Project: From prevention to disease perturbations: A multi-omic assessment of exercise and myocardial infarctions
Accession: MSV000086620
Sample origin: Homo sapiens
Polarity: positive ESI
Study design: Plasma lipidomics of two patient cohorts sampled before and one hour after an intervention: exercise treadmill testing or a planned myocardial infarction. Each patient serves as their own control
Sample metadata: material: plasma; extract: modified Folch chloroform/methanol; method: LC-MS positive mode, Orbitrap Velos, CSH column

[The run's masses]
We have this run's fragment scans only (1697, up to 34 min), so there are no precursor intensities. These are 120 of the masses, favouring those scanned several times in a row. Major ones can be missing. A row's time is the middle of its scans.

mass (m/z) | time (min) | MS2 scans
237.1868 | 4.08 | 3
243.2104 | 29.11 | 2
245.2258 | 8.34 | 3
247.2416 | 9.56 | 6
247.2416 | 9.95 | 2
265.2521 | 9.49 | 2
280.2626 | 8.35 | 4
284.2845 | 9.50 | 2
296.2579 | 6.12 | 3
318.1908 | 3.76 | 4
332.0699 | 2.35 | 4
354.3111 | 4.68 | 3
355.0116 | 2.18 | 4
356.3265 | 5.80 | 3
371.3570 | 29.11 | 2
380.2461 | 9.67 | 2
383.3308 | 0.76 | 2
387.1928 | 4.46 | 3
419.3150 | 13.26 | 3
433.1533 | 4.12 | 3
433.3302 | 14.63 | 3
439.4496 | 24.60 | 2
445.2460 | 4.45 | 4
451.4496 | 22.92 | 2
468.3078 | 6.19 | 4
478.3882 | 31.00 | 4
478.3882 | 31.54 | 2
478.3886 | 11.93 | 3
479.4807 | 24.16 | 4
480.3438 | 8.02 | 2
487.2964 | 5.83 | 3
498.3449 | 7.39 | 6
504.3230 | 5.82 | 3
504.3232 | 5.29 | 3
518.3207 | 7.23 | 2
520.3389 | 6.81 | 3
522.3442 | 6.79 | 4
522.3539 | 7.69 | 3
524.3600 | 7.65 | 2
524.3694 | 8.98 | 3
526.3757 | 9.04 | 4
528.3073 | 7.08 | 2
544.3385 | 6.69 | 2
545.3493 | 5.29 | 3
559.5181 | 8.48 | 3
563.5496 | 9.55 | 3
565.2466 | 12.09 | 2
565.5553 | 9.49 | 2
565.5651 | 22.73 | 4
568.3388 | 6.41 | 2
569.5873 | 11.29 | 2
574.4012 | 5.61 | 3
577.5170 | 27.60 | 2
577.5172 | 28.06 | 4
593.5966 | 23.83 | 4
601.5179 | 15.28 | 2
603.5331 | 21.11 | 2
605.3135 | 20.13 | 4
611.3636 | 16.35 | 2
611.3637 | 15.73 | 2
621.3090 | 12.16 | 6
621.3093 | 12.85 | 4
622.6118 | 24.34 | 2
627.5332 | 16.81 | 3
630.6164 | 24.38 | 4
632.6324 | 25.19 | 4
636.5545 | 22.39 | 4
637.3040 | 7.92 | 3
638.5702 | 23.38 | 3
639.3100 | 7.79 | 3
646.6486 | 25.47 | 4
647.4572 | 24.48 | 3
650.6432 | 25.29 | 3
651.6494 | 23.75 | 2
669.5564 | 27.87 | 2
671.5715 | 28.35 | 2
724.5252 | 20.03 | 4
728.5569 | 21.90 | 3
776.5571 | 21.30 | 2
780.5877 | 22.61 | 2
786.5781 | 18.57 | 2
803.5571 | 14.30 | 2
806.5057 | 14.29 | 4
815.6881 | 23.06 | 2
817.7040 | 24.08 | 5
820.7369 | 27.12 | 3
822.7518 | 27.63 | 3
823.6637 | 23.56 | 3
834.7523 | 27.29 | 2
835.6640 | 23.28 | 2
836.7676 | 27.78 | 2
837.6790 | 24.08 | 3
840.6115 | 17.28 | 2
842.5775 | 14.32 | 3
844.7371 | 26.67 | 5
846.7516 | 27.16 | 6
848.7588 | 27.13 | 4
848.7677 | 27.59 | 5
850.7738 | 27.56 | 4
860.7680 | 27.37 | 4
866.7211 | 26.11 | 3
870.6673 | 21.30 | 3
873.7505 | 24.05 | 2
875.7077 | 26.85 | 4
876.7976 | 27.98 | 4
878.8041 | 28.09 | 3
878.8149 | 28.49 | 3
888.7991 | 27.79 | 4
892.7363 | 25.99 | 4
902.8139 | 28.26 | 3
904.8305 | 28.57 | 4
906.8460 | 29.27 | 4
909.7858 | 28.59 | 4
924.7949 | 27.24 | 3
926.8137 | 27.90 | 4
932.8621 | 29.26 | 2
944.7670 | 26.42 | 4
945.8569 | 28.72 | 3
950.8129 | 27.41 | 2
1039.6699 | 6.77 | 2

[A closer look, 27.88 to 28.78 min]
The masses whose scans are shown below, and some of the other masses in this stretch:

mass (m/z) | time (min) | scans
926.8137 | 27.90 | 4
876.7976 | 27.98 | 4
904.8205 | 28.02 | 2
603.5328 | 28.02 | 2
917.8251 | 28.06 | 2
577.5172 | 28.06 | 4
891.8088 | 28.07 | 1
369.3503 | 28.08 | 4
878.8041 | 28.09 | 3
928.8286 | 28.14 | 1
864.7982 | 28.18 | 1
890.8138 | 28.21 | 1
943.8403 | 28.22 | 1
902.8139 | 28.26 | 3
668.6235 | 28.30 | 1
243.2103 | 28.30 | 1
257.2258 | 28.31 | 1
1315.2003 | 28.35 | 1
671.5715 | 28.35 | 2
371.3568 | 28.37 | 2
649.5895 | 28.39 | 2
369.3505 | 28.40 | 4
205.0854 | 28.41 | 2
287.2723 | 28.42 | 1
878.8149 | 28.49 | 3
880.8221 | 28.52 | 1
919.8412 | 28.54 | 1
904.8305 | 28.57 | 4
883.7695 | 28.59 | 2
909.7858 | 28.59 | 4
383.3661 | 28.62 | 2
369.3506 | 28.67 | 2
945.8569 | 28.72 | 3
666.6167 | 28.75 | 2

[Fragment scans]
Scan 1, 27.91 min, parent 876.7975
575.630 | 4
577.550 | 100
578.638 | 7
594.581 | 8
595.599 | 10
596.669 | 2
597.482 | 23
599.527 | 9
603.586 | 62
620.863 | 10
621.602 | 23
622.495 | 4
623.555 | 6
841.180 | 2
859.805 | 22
Ion formula probably C55H106NO6+. This scan alone may not settle the call.

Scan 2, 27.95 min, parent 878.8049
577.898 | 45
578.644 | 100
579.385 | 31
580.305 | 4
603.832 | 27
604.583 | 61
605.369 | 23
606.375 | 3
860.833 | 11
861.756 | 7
Ion formula probably C55H106NO6+. What was isolated is the M+2 isotope of that ion.

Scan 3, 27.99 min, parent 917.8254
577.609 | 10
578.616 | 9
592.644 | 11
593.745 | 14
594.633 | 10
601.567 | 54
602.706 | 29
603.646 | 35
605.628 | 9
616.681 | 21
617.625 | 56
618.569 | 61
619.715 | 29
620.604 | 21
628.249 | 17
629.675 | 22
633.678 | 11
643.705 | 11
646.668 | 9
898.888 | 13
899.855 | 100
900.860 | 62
Ion formula probably C57H109N2O6+. Another ion of the same compound would help confirm this.

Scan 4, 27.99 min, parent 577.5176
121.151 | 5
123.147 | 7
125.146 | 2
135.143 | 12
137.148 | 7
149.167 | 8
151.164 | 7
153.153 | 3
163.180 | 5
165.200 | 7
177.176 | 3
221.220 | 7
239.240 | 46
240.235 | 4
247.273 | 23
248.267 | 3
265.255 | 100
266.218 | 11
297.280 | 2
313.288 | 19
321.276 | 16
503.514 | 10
Ion formula probably C37H69O4+. This scan alone may not settle the call.

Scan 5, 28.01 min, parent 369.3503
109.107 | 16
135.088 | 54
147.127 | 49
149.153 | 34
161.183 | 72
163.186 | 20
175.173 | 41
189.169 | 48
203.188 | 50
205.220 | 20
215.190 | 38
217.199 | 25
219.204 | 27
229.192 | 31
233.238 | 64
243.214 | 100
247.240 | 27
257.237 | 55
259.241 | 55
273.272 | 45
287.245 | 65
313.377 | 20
Ion formula probably C27H45+. This scan alone may not settle the call. Much of the strong signal is not assigned to this ion.

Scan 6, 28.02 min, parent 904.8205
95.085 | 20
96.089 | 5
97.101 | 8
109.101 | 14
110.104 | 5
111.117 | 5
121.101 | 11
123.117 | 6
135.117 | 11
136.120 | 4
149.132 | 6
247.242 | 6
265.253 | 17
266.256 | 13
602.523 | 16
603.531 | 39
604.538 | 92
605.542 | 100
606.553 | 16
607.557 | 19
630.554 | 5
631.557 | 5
Ion formula probably C57H108NO6+. What was isolated is the M+2 isotope of that ion.

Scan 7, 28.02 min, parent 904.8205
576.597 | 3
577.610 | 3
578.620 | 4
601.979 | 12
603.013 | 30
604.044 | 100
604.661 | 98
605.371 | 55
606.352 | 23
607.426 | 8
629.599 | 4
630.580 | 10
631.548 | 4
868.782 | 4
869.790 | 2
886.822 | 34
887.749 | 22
Ion formula probably C57H108NO6+. What was isolated is the M+2 isotope of that ion.

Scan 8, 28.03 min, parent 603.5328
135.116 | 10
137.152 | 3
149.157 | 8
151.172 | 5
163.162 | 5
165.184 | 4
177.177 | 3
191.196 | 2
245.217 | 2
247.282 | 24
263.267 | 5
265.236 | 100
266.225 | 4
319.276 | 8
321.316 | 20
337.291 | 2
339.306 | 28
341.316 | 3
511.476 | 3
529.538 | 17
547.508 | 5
Ion formula probably C39H71O4+.

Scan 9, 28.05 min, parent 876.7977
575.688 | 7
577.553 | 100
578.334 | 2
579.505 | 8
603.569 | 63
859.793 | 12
Ion formula probably C55H106NO6+.
Assigned peaks: 577.553 C38H73O3+; 603.569 C40H75O3+

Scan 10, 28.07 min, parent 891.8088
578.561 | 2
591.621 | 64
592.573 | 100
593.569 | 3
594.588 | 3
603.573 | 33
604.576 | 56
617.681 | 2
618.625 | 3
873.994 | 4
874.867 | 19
Ion formula probably C55H107N2O6+. Another ion of the same compound would help confirm this. Estimated probability 0.61.
Assigned peaks: 591.621 C39H79N2O+; 603.573 C40H75O3+

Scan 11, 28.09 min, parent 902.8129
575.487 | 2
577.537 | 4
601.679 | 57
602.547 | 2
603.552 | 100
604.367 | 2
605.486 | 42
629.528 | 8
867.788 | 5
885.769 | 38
Ion formula probably C57H108NO6+.

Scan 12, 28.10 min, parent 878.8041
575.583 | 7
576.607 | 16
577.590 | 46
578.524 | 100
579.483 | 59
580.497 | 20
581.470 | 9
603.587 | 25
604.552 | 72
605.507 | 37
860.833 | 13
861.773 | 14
Ion formula probably C55H106NO6+. Estimated probability 0.90. Likely class: Glycerolipids. What was isolated is the M+2 isotope of that ion.

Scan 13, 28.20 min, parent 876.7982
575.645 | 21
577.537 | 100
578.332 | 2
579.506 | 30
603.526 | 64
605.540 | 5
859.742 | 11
Ion formula probably C55H106NO6+. This scan alone may not settle the call.

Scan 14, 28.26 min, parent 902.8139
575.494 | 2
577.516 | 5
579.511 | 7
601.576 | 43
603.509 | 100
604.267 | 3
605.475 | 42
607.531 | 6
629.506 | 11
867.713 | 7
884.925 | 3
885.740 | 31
The ion is C57H108NO6+. This scan alone may not settle the call. Much of the strong signal is not assigned to this ion.

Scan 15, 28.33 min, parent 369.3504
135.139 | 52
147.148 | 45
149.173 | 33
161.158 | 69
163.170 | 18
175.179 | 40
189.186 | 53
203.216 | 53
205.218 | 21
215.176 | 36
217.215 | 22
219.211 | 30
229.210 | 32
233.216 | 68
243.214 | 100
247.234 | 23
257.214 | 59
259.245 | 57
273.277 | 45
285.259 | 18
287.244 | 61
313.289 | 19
Ion formula probably C27H45+. This scan alone may not settle the call. Much of the strong signal is not assigned to this ion.

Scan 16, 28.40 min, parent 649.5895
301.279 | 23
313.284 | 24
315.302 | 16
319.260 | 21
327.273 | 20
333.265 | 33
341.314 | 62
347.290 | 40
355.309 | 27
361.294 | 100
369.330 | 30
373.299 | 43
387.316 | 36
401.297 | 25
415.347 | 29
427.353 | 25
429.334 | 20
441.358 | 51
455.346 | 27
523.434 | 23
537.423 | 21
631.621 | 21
Ion formula probably C45H77O2+. This scan alone may not settle the call. Much of the strong signal is not assigned to this ion.

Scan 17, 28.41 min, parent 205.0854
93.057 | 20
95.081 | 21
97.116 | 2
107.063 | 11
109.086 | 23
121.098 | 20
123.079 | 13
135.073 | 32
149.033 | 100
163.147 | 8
The ion is C12H13O3+. This scan alone may not settle the call. Much of the strong signal is not assigned to this ion.

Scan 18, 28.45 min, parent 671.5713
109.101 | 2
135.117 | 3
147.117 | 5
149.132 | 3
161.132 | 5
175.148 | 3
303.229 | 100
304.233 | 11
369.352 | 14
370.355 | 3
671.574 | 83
Tentative: CE 18:2 (C45H76O2, [M+Na]+). (cholesteryl ester).
Assigned peaks: 161.132 C12H17+; 303.229 C18H32NaO2+; 369.352 C27H45+; 671.574 C45H76NaO2+ precursor

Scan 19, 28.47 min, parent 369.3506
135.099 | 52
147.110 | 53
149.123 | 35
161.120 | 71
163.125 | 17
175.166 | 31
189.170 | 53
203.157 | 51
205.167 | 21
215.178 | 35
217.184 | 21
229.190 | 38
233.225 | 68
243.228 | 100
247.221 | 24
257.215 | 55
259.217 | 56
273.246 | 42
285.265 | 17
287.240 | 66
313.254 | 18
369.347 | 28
Ion formula probably C27H45+. This scan alone may not settle the call. Much of the strong signal is not assigned to this ion.

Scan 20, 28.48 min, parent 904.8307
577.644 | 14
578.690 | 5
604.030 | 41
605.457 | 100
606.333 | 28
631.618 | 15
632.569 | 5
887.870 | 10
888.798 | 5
Ion formula probably C57H110NO6+. Much of the strong signal is not assigned to this ion.

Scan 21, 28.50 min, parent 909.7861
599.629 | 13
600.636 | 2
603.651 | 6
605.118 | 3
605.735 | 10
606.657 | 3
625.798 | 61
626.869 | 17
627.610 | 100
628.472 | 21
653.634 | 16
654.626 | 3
The ion is C57H106NaO6+. This scan alone may not settle the call.

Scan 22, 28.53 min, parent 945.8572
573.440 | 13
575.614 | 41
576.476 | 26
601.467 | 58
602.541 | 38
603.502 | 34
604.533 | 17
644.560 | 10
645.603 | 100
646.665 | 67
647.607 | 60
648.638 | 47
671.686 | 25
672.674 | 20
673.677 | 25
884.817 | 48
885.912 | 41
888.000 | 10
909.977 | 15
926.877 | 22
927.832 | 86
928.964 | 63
Ion formula probably C59H113N2O6+. Another ion of the same compound would help confirm this.

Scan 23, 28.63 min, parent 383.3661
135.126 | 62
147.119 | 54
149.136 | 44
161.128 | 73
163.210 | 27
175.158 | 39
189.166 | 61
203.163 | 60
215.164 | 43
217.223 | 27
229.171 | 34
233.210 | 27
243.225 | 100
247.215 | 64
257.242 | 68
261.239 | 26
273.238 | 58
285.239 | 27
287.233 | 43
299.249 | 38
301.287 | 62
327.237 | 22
The ion is C28H47+. This scan alone may not settle the call. Much of the strong signal is not assigned to this ion.

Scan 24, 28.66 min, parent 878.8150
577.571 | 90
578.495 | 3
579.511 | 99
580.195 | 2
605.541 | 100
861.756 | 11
The ion is C55H108NO6+. This scan alone may not settle the call.

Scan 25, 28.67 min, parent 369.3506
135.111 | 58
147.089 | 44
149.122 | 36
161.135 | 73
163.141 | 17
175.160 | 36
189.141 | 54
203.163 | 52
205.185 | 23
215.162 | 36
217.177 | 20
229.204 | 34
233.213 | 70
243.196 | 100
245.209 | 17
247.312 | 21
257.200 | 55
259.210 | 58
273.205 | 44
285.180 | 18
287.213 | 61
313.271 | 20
Ion formula probably C27H45+. This scan alone may not settle the call. Much of the strong signal is not assigned to this ion.

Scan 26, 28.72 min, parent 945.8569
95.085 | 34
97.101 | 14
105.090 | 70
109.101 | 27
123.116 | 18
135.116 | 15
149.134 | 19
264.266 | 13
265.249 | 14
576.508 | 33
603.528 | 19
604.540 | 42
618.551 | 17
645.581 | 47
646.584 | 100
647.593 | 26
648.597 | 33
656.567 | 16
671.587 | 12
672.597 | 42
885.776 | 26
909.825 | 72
Ion formula probably C59H113N2O6+. Another ion of the same compound would help confirm this. Estimated probability 0.78.
Assigned peaks: 95.085 C7H11+; 97.101 C7H13+; 105.090 C5H13O2+; 109.101 C8H13+; 123.116 C9H15+; 135.116 C10H15+; 603.528 C34H71N2O6+; 645.581 C42H77O4+; 647.593 C37H79N2O6+; 671.587 C43H77NO4+•; 885.776 C56H103NO6+•

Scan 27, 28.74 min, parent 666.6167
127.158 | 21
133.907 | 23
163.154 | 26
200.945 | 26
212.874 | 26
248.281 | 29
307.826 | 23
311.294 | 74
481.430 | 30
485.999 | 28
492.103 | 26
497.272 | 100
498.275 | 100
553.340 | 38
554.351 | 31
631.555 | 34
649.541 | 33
Ion formula probably C45H80NO2+. This scan alone may not settle the call. Much of the strong signal is not assigned to this ion.

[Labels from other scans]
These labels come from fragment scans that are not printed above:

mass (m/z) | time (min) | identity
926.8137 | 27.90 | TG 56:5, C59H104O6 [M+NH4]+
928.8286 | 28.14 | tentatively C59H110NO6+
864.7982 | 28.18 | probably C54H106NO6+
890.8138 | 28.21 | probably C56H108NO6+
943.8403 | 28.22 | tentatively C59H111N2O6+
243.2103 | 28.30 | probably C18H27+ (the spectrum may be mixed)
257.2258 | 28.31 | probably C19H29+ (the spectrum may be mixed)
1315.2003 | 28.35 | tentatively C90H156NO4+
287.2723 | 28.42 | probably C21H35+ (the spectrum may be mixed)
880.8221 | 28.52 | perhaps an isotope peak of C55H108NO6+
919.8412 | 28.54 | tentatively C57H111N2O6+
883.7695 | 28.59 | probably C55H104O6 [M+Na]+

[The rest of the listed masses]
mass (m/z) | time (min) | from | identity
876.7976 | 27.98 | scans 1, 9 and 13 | tentatively C55H106NO6+
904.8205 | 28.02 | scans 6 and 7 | perhaps an isotope peak of C57H108NO6+
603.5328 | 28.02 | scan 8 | tentatively C39H71O4+
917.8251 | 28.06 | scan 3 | tentatively C57H109N2O6+
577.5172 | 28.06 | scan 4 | tentatively C37H69O4+
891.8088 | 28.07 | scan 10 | tentatively C55H107N2O6+
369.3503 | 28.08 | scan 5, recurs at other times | tentatively C27H45+ (the spectrum may be mixed) (perhaps background, or a peak's tail)
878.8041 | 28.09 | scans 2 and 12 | perhaps an isotope peak of C55H106NO6+
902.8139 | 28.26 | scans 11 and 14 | tentatively C57H108NO6+
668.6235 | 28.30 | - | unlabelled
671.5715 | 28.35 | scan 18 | tentatively CE 18:2 or an isomer, C45H76O2 [M+Na]+
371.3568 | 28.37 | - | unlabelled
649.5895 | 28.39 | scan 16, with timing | probably [M+H]+ of the molecule that gives 671.5715 (tentatively CE 18:2 or an isomer)
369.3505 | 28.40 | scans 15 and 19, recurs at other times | tentatively C27H45+ (the spectrum may be mixed) (perhaps background, or a peak's tail)
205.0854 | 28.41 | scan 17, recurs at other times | probably C12H13O3+ (the spectrum may be mixed) (perhaps background, or a peak's tail)
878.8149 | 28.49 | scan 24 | probably C55H108NO6+
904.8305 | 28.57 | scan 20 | tentatively C57H110NO6+ (the spectrum may be mixed)
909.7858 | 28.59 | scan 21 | probably C57H106NaO6+
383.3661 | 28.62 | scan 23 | probably C28H47+ (the spectrum may be mixed)
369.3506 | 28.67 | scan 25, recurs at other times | tentatively C27H45+ (the spectrum may be mixed) (perhaps background, or a peak's tail)
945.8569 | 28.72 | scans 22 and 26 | tentatively C59H113N2O6+
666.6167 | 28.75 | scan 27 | tentatively C45H80NO2+ (the spectrum may be mixed)

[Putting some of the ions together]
- At 28.35 min, 2 masses probably come from one molecule, tentatively CE 18:2 or an isomer (C45H76O2): 671.5715 [M+Na]+ and 649.5895 [M+H]+.